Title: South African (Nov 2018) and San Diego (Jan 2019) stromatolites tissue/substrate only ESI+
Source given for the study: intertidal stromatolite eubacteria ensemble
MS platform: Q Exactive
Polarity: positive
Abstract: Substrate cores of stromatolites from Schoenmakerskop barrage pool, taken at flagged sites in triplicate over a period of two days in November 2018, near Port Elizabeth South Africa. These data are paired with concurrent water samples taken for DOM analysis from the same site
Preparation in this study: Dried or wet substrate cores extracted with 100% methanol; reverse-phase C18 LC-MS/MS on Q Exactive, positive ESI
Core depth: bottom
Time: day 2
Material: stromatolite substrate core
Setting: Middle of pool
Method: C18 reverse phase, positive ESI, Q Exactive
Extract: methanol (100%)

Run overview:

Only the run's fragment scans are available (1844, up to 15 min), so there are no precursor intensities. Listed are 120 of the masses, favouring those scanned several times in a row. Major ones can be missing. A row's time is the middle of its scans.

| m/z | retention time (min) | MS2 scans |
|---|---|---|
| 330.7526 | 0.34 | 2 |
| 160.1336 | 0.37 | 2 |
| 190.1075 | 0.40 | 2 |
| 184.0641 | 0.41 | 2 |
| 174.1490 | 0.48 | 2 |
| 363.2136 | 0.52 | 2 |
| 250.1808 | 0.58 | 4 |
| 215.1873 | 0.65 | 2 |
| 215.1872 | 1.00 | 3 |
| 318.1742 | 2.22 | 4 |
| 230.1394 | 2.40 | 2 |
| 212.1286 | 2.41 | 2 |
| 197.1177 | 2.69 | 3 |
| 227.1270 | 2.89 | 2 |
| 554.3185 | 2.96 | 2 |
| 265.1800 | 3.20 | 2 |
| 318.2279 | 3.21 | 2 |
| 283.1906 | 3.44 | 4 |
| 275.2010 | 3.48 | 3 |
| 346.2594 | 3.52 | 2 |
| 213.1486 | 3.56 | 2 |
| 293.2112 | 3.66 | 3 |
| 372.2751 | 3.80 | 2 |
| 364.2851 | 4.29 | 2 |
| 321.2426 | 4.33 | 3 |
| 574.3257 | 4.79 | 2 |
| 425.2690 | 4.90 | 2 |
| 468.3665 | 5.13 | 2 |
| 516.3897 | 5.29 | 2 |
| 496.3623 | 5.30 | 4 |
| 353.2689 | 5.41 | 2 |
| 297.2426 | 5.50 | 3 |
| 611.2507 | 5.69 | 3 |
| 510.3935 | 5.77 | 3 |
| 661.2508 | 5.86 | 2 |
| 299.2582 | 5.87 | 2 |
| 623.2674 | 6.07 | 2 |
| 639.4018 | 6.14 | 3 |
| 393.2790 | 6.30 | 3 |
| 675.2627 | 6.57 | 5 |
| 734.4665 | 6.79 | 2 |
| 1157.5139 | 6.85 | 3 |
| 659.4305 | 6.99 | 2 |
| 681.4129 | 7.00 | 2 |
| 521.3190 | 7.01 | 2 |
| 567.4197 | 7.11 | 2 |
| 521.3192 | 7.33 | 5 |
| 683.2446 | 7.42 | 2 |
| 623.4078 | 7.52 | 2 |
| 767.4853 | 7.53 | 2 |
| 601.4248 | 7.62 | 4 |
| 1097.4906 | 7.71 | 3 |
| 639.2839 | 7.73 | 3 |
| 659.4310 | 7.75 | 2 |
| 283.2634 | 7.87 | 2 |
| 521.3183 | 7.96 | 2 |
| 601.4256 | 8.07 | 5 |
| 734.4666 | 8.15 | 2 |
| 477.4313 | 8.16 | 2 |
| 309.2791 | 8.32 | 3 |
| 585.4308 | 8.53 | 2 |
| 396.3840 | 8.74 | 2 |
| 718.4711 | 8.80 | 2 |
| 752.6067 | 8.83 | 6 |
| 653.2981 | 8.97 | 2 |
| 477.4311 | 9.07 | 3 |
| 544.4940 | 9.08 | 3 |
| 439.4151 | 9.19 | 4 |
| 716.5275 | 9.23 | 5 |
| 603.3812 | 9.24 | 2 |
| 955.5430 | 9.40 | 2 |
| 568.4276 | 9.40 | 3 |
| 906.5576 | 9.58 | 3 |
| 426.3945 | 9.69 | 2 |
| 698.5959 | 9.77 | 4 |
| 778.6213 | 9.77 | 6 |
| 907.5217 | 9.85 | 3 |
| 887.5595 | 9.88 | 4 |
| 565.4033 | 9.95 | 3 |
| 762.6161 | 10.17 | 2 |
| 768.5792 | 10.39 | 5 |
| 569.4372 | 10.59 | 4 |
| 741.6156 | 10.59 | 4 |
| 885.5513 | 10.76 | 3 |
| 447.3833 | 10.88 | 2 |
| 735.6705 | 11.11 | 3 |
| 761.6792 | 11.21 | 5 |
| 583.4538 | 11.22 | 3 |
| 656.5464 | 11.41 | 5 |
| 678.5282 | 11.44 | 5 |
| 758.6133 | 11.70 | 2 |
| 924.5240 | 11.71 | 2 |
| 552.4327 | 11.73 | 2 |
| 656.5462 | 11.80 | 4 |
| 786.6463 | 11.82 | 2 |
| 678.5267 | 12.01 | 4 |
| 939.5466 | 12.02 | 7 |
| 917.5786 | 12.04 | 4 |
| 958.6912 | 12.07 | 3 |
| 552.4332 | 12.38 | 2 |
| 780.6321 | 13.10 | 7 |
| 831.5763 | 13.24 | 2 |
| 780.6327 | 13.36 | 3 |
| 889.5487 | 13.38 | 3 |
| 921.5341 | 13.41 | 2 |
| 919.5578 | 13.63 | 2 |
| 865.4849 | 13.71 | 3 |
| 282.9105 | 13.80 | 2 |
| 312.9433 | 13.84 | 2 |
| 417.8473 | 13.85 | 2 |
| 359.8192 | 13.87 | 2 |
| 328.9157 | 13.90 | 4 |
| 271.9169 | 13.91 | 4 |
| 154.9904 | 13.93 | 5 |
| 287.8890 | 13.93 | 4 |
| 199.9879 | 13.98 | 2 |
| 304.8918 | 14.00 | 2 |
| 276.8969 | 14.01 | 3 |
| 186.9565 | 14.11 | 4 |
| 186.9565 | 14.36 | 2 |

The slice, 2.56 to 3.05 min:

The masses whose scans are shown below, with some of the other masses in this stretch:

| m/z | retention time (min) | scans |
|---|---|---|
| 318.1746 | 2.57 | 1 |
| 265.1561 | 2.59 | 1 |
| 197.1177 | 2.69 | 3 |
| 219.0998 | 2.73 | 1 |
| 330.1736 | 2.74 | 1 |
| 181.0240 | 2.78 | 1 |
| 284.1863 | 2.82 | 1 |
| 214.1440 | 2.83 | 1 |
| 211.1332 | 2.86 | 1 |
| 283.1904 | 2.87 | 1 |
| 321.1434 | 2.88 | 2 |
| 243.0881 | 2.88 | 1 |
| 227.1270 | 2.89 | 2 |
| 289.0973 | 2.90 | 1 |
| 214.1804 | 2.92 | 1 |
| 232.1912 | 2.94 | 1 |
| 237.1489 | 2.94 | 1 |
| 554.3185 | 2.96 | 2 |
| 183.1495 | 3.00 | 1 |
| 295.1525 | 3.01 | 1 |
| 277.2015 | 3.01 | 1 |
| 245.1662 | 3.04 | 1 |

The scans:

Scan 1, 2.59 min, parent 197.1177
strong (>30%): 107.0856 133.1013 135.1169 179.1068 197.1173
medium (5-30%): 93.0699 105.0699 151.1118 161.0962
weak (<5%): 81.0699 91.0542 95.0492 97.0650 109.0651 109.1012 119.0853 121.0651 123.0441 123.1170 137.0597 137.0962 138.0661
C11H16O3, seen as [M+H]+. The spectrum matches Loliolide, CC1(C)CC(O)CC2(C)OC(=O)C=C12 (MSI level 2). Class: Benzofurans.
Peak formulas, by exact mass: 81.0699 C6H9+ (C5H8O3 lost); 91.0542 C7H7+ (C4H10O3 lost); 93.0699 C7H9+ (C4H8O3 lost); 95.0492 C6H7O+ (C5H10O2 lost); 105.0699 C8H9+ (C3H8O3 lost); 107.0856 C8H11+ (C3H6O3 lost); 109.0651 C7H9O+ (C4H8O2 lost); 109.1012 C8H13+ (C3H4O3 lost); 119.0853 C9H11+ (C2H6O3 lost); 121.0651 C8H9O+ (C3H8O2 lost); 123.0441 C7H7O2+ (C4H10O lost); 123.1170 C9H15+ (C2H2O3 lost); 133.1013 C10H13+ (CH2O2 + H2O lost); 135.1169 C10H15+ (CH2O3 lost); 137.0597 C8H9O2+ (C3H8O lost); 137.0962 C9H13O+ (C2H4O2 lost); 151.1118 C10H15O+ (CH2O2 lost); 161.0962 C11H13O+ (2 H2O lost); 179.1068 C11H15O2+ (H2O lost); 197.1173 C11H17O3+ precursor

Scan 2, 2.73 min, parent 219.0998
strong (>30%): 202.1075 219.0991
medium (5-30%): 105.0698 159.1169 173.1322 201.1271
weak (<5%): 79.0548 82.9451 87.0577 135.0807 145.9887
Appears at about the same time as scan 1, and the two masses fit one molecule, C11H16O3, as [M+H]+ there and [M+Na]+ here. That would make the ion C11H16NaO3+.

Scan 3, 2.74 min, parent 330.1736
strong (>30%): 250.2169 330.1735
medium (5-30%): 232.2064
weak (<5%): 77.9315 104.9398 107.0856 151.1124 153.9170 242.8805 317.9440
Likely formula C16H27NO4S ([M+H]+, ion C16H28NO4S+). (p = 0.89).
Ranked candidates for C16H27NO4S [M+H]+: CC1CC2CC(OS(=O)(=O)O)C3CCCN4CCCC2C34C1 (in silico) (0.15); CC1CC23C4CCCN2CCCC3C(CC4)C1OS(=O)(=O)O (in silico) (0.03); something else (0.82)
Peak formulas, by exact mass: 232.2064 C16H26N+ (H2O4S lost); 250.2169 C16H28NO+ (SO3 lost); 330.1735 C16H28NO4S+ precursor

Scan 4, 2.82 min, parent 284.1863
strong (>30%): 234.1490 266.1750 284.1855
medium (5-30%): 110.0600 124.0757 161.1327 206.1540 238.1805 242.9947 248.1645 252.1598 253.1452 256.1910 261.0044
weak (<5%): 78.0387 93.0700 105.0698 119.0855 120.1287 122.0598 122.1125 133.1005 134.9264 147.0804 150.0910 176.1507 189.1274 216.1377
Ion formula C15H26NO4+; adduct and structure open. (p = 0.99).
Peak formulas, by exact mass: 105.0698 C8H9+ (C7H17NO4 lost); 110.0600 C6H8NO+ (C9H18O3 lost); 119.0855 C9H11+ (C6H15NO4 lost); 122.0598 C7H8NO+ (C8H18O3 lost); 124.0757 C7H10NO+ (C8H16O3 lost); 133.1005 C10H13+ (C5H13NO4 lost); 161.1327 C12H17+ (C3H9NO4 lost); 189.1274 C13H17O+; 206.1540 C13H20NO+ (C2H6O3 lost); 234.1490 C14H20NO2+; 238.1805 C14H24NO2+ (CH2O2 lost); 248.1645 C15H22NO2+ (2 H2O lost); 252.1598 C14H22NO3+ (CH4O lost); 256.1910 C14H26NO3+ (CO lost); 266.1750 C15H24NO3+ (H2O lost); 284.1855 C15H26NO4+ precursor

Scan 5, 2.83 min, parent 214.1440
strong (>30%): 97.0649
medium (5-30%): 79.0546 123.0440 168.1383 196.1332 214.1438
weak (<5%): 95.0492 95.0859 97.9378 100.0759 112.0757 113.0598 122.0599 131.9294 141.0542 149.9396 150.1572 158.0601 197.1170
Likely formula C11H19NO3 ([M+H]+, ion C11H20NO3+). (p = 0.90).
Peak formulas, by exact mass: 79.0546 C6H7+ (C5H13NO3 lost); 95.0492 C6H7O+ (C5H13NO2 lost); 97.0649 C6H9O+ (C5H11NO2 lost); 168.1383 C10H18NO+ (CH2O2 lost); 196.1332 C11H18NO2+ (H2O lost); 214.1438 C11H20NO3+ precursor

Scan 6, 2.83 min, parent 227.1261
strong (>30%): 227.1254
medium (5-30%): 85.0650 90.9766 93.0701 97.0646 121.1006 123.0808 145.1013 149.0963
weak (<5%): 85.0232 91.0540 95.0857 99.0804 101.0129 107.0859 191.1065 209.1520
Best ion formula, uncertain: C10H20NaO4+. The call may need more than this one scan. (p = 0.67).
Peak formulas, by exact mass: 85.0650 C5H9O+ (C5H11NaO3 lost); 91.0540 C7H7+; 93.0701 C7H9+; 95.0857 C7H11+; 97.0646 C6H9O+; 99.0804 C6H11O+ (C4H9NaO3 lost); 107.0859 C8H11+; 121.1006 C9H13+; 123.0808 C8H11O+; 149.0963 C10H13O+; 227.1254 C10H20NaO4+ precursor

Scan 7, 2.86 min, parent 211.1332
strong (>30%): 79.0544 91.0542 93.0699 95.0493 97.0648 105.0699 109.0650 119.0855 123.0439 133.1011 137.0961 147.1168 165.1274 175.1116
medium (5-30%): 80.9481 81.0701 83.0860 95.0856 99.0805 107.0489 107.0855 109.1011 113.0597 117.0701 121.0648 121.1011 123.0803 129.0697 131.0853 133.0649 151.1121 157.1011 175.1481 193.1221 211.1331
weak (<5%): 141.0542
Likely formula C12H18O3 ([M+H]+, ion C12H19O3+). (p = 0.82).
Peak formulas, by exact mass: 79.0544 C6H7+ (C6H12O3 lost); 81.0701 C6H9+ (C6H10O3 lost); 83.0860 C6H11+ (C6H8O3 lost); 91.0542 C7H7+ (C5H12O3 lost); 93.0699 C7H9+ (C5H10O3 lost); 95.0493 C6H7O+ (C6H12O2 lost); 95.0856 C7H11+ (C5H8O3 lost); 97.0648 C6H9O+ (C6H10O2 lost); 99.0805 C6H11O+ (C6H8O2 lost); 105.0699 C8H9+ (C4H10O3 lost); 107.0489 C7H7O+ (C5H12O2 lost); 107.0855 C8H11+ (C4H8O3 lost); 109.0650 C7H9O+ (C5H10O2 lost); 109.1011 C8H13+ (C4H6O3 lost); 113.0597 C6H9O2+ (C6H10O lost); 117.0701 C9H9+; 119.0855 C9H11+ (C3H8O3 lost); 121.0648 C8H9O+ (C4H10O2 lost); 121.1011 C9H13+ (C3H6O3 lost); 123.0439 C7H7O2+ (C5H12O lost); 123.0803 C8H11O+ (C4H8O2 lost); 129.0697 C10H9+; 131.0853 C10H11+; 133.0649 C9H9O+; 133.1011 C10H13+ (C2H6O3 lost); 137.0961 C9H13O+ (C3H6O2 lost); 141.0542 C7H9O3+ (C5H10 lost); 147.1168 C11H15+ (CH2O2 + H2O lost); 151.1121 C10H15O+ (C2H4O2 lost); 157.1011 C12H13+ (3 H2O lost); 165.1274 C11H17O+ (CH2O2 lost); 175.1116 C12H15O+ (2 H2O lost); 193.1221 C12H17O2+ (H2O lost); 211.1331 C12H19O3+ precursor

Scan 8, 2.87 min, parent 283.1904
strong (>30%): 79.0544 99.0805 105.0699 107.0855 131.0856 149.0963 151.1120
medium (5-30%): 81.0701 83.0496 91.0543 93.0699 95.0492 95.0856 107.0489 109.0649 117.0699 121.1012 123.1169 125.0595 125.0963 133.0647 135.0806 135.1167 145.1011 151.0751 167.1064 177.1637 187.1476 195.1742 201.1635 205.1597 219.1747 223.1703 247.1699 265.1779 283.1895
Ion formula C16H27O4+; adduct and structure open. (p = 1.00).
Peak formulas, by exact mass: 79.0544 C6H7+; 81.0701 C6H9+; 83.0496 C5H7O+; 91.0543 C7H7+ (C9H20O4 lost); 93.0699 C7H9+ (C9H18O4 lost); 95.0492 C6H7O+ (C10H20O3 lost); 95.0856 C7H11+ (C9H16O4 lost); 99.0805 C6H11O+ (C10H16O3 lost); 105.0699 C8H9+ (C8H18O4 lost); 107.0489 C7H7O+ (C9H20O3 lost); 107.0855 C8H11+ (C8H16O4 lost); 109.0649 C7H9O+ (C9H18O3 lost); 117.0699 C9H9+; 121.1012 C9H13+ (C7H14O4 lost); 123.1169 C9H15+ (C7H12O4 lost); 125.0595 C7H9O2+ (C9H18O2 lost); 125.0963 C8H13O+ (C8H14O3 lost); 131.0856 C10H11+; 133.0647 C9H9O+; 135.0806 C9H11O+ (C7H16O3 lost); 135.1167 C10H15+ (C6H12O4 lost); 145.1011 C11H13+; 149.0963 C10H13O+ (C6H14O3 lost); 151.0751 C9H11O2+ (C7H16O2 lost); 151.1120 C10H15O+ (C6H12O3 lost); 167.1064 C10H15O2+ (C6H12O2 lost); 177.1637 C13H21+ (C3H6O4 lost); 187.1476 C14H19+; 195.1742 C13H23O+ (C3H4O3 lost); 201.1635 C15H21+; 205.1597 C14H21O+ (C2H6O3 lost); 219.1747 C15H23O+ (CH2O2 + H2O lost); 223.1703 C14H23O2+ (C2H4O2 lost); 247.1699 C16H23O2+ (2 H2O lost); 283.1895 C16H27O4+ precursor

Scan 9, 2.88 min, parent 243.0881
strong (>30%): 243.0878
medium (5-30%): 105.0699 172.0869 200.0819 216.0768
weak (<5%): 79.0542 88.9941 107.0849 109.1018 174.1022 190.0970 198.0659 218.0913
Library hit: lumichrome; C12H10N4O2; [M+H]+; Cc1cc2nc3nc(O)nc(O)c3nc2cc1C. Class: Organoheterocyclic compounds / Pteridines and derivatives.
Peak formulas, by exact mass: 172.0869 C10H10N3+ (C2HNO2 lost); 198.0659 C11H8N3O+ (CH3NO lost); 200.0819 C11H10N3O+ (HNCO lost); 216.0768 C11H10N3O2+ (HCN lost); 243.0878 C12H11N4O2+ precursor

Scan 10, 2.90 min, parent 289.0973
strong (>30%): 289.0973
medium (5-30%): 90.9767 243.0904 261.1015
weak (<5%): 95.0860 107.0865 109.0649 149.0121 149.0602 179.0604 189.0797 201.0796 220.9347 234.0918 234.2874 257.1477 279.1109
Best ion formula, uncertain: C18H13N2O2+.

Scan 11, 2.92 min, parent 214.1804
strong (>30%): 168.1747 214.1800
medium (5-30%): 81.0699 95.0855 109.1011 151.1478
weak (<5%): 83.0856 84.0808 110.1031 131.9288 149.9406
Ion formula C12H24NO2+; adduct and structure open. (p = 1.00). Likely class: Carboxylic acids and derivatives.
Peak formulas, by exact mass: 81.0699 C6H9+ (C6H15NO2 lost); 95.0855 C7H11+ (C5H13NO2 lost); 109.1011 C8H13+ (C4H11NO2 lost); 151.1478 C11H19+ (CH5NO2 lost); 168.1747 C11H22N+ (CH2O2 lost); 214.1800 C12H24NO2+ precursor

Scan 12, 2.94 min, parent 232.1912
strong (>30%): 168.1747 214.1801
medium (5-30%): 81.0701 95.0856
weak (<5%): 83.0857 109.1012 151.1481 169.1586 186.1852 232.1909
Likely formula C12H25NO3 ([M+H]+, ion C12H26NO3+). (p = 1.00). Likely class: Carboxylic acids and derivatives.
Peak formulas, by exact mass: 81.0701 C6H9+; 95.0856 C7H11+; 109.1012 C8H13+; 151.1481 C11H19+; 168.1747 C11H22N+ (CH2O2 + H2O lost); 214.1801 C12H24NO2+ (H2O lost); 232.1909 C12H26NO3+ precursor

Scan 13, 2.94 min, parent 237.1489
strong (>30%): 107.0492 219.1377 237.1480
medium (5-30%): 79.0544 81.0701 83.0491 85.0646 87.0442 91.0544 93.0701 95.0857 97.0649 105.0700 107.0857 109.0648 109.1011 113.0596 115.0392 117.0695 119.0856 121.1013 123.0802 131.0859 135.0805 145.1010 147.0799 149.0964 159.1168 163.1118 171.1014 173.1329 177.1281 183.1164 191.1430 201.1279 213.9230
Likely formula C14H20O3 ([M+H]+, ion C14H21O3+). (p = 0.70).
Peak formulas, by exact mass: 79.0544 C6H7+ (C8H14O3 lost); 81.0701 C6H9+ (C8H12O3 lost); 83.0491 C5H7O+ (C9H14O2 lost); 85.0646 C5H9O+ (C9H12O2 lost); 87.0442 C4H7O2+ (C10H14O lost); 91.0544 C7H7+ (C7H14O3 lost); 93.0701 C7H9+ (C7H12O3 lost); 95.0857 C7H11+ (C7H10O3 lost); 97.0649 C6H9O+ (C8H12O2 lost); 105.0700 C8H9+ (C6H12O3 lost); 107.0492 C7H7O+ (C7H14O2 lost); 107.0857 C8H11+ (C6H10O3 lost); 109.0648 C7H9O+ (C7H12O2 lost); 109.1011 C8H13+ (C6H8O3 lost); 113.0596 C6H9O2+ (C8H12O lost); 115.0392 C5H7O3+ (C9H14 lost); 117.0695 C9H9+ (C5H12O3 lost); 119.0856 C9H11+ (C5H10O3 lost); 121.1013 C9H13+ (C5H8O3 lost); 123.0802 C8H11O+ (C6H10O2 lost); 131.0859 C10H11+ (C4H10O3 lost); 135.0805 C9H11O+ (C5H10O2 lost); 145.1010 C11H13+ (C3H8O3 lost); 147.0799 C10H11O+ (C4H10O2 lost); 149.0964 C10H13O+ (C4H8O2 lost); 159.1168 C12H15+ (C2H6O3 lost); 163.1118 C11H15O+ (C3H6O2 lost); 171.1014 C9H15O3+ (C5H6 lost); 173.1329 C13H17+ (CH2O2 + H2O lost); 177.1281 C12H17O+ (C2H4O2 lost); 183.1164 C14H15+ (3 H2O lost); 191.1430 C13H19O+ (CH2O2 lost); 201.1279 C14H17O+ (2 H2O lost); 219.1377 C14H19O2+ (H2O lost); 237.1480 C14H21O3+ precursor

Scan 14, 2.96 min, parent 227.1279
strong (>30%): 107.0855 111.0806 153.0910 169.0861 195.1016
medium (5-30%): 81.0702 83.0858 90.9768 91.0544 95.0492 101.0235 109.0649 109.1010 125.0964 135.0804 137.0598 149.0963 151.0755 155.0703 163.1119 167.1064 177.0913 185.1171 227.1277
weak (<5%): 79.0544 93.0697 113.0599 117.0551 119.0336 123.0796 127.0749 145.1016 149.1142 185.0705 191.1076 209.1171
Likely formula C12H18O4 ([M+H]+, ion C12H19O4+). (p = 0.96). Likely class: Keto acids and derivatives.
Peak formulas, by exact mass: 81.0702 C6H9+ (C6H10O4 lost); 83.0858 C6H11+ (C6H8O4 lost); 91.0544 C7H7+ (C5H12O4 lost); 93.0697 C7H9+ (C5H10O4 lost); 95.0492 C6H7O+ (C6H12O3 lost); 101.0235 C4H5O3+ (C8H14O lost); 107.0855 C8H11+ (C4H8O4 lost); 109.0649 C7H9O+ (C5H10O3 lost); 109.1010 C8H13+ (C4H6O4 lost); 111.0806 C7H11O+ (C5H8O3 lost); 119.0336 C4H7O4+ (C8H12 lost); 125.0964 C8H13O+ (C4H6O3 lost); 135.0804 C9H11O+ (C3H8O3 lost); 137.0598 C8H9O2+ (C4H10O2 lost); 145.1016 C11H13+; 149.0963 C10H13O+ (C2H6O3 lost); 151.0755 C9H11O2+ (C3H8O2 lost); 153.0910 C9H13O2+ (C3H6O2 lost); 155.0703 C8H11O3+ (C4H8O lost); 163.1119 C11H15O+ (CH2O2 + H2O lost); 167.1064 C10H15O2+ (C2H4O2 lost); 169.0861 C9H13O3+ (C3H6O lost); 177.0913 C11H13O2+; 185.1171 C10H17O3+ (C2H2O lost); 195.1016 C11H15O3+ (CH4O lost); 209.1171 C12H17O3+ (H2O lost); 227.1277 C12H19O4+ precursor

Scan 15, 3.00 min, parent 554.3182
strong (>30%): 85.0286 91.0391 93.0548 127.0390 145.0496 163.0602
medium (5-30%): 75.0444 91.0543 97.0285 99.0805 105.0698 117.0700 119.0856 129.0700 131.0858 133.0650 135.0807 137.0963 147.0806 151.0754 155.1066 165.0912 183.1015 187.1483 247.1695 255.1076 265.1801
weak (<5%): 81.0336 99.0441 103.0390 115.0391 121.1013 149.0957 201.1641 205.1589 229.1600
Likely formula C25H44O12 ([M+NH4]+, ion C25H48NO12+). (p = 0.94).
Peak formulas, by exact mass: 75.0444 C3H7O2+; 81.0336 C5H5O+; 85.0286 C4H5O2+; 91.0391 C3H7O3+; 91.0543 C7H7+; 93.0548 C3H9O3+; 97.0285 C5H5O2+; 99.0805 C6H11O+; 103.0390 C4H7O3+; 105.0698 C8H9+; 117.0700 C9H9+; 119.0856 C9H11+; 121.1013 C9H13+; 127.0390 C6H7O3+; 129.0700 C10H9+; 131.0858 C10H11+; 133.0650 C9H9O+; 135.0807 C9H11O+; 137.0963 C9H13O+; 145.0496 C6H9O4+; 147.0806 C10H11O+; 149.0957 C10H13O+; 151.0754 C9H11O2+; 155.1066 C9H15O2+; 163.0602 C6H11O5+; 165.0912 C10H13O2+; 183.1015 C10H15O3+; 187.1483 C14H19+; 201.1641 C15H21+; 205.1589 C14H21O+; 229.1600 C16H21O+; 247.1695 C16H23O2+; 255.1076 C9H19O8+; 265.1801 C16H25O3+

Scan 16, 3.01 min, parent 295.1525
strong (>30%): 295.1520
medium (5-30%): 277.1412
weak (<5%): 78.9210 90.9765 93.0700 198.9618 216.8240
Likely formula C14H24O5 ([M+Na]+, ion C14H24NaO5+). This ion alone may not settle the call. (p = 0.80).
Peak formulas, by exact mass: 93.0700 C7H9+; 277.1412 C14H22NaO4+ (H2O lost); 295.1520 C14H24NaO5+ precursor

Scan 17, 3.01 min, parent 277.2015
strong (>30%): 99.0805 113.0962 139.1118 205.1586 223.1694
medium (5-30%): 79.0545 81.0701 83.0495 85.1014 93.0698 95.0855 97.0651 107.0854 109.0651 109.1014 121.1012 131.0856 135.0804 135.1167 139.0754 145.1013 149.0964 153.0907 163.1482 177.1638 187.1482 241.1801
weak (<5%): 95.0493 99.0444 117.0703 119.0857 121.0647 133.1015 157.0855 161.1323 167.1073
Likely formula C14H28O5 ([M+H]+, ion C14H29O5+). (p = 0.98).
Peak formulas, by exact mass: 79.0545 C6H7+; 81.0701 C6H9+; 83.0495 C5H7O+; 85.1014 C6H13+ (C8H16O5 lost); 93.0698 C7H9+; 95.0493 C6H7O+; 95.0855 C7H11+; 97.0651 C6H9O+; 99.0444 C5H7O2+; 99.0805 C6H11O+ (C8H18O4 lost); 107.0854 C8H11+; 109.0651 C7H9O+; 109.1014 C8H13+; 113.0962 C7H13O+ (C7H16O4 lost); 117.0703 C9H9+; 119.0857 C9H11+; 121.1012 C9H13+; 131.0856 C10H11+; 133.1015 C10H13+; 135.0804 C9H11O+; 135.1167 C10H15+; 139.0754 C8H11O2+; 139.1118 C9H15O+; 145.1013 C11H13+; 149.0964 C10H13O+; 161.1323 C12H17+; 163.1482 C12H19+; 177.1638 C13H21+; 187.1482 C14H19+; 205.1586 C14H21O+; 223.1694 C14H23O2+ (3 H2O lost); 241.1801 C14H25O3+ (2 H2O lost)

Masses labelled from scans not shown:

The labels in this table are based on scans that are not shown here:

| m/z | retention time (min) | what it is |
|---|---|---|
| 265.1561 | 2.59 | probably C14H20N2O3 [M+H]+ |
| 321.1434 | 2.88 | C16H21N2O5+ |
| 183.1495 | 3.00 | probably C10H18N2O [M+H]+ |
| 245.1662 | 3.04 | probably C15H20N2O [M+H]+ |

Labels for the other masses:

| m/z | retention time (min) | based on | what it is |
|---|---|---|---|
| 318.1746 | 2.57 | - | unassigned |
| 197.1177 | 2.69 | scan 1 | putatively Loliolide, C11H16O3 [M+H]+ |
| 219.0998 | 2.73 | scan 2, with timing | probably [M+Na]+ of the molecule that gives 197.1177 (putatively Loliolide) |
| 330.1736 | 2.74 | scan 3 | probably C16H27NO4S [M+H]+ |
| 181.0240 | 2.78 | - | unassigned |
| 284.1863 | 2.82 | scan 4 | C15H26NO4+ |
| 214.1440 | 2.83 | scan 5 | probably C11H19NO3 [M+H]+ |
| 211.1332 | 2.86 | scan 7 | probably C12H18O3 [M+H]+ |
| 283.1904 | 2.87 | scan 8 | C16H27O4+ |
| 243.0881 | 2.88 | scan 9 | putatively lumichrome, C12H10N4O2 [M+H]+ |
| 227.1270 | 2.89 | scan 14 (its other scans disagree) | probably C12H18O4 [M+H]+ |
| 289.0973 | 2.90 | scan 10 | tentatively C18H13N2O2+ |
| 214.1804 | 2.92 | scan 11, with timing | probably [M+H-H2O]+ of the molecule that gives 232.1912 (C12H25NO3) |
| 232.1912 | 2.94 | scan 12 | probably C12H25NO3 [M+H]+ |
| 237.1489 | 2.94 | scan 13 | probably C14H20O3 [M+H]+ |
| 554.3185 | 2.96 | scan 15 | probably C25H44O12 [M+NH4]+ |
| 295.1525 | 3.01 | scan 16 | probably C14H24O5 [M+Na]+ |
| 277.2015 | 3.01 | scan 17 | probably C14H28O5 [M+H]+ |

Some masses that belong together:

- At 2.69 min, 2 masses probably come from one molecule, putatively Loliolide (C11H16O3): 197.1177 [M+H]+ and 219.0998 [M+Na]+.
- At 2.94 min, 2 masses probably come from one molecule, C12H25NO3: 232.1912 [M+H]+ and 214.1804 [M+H-H2O]+.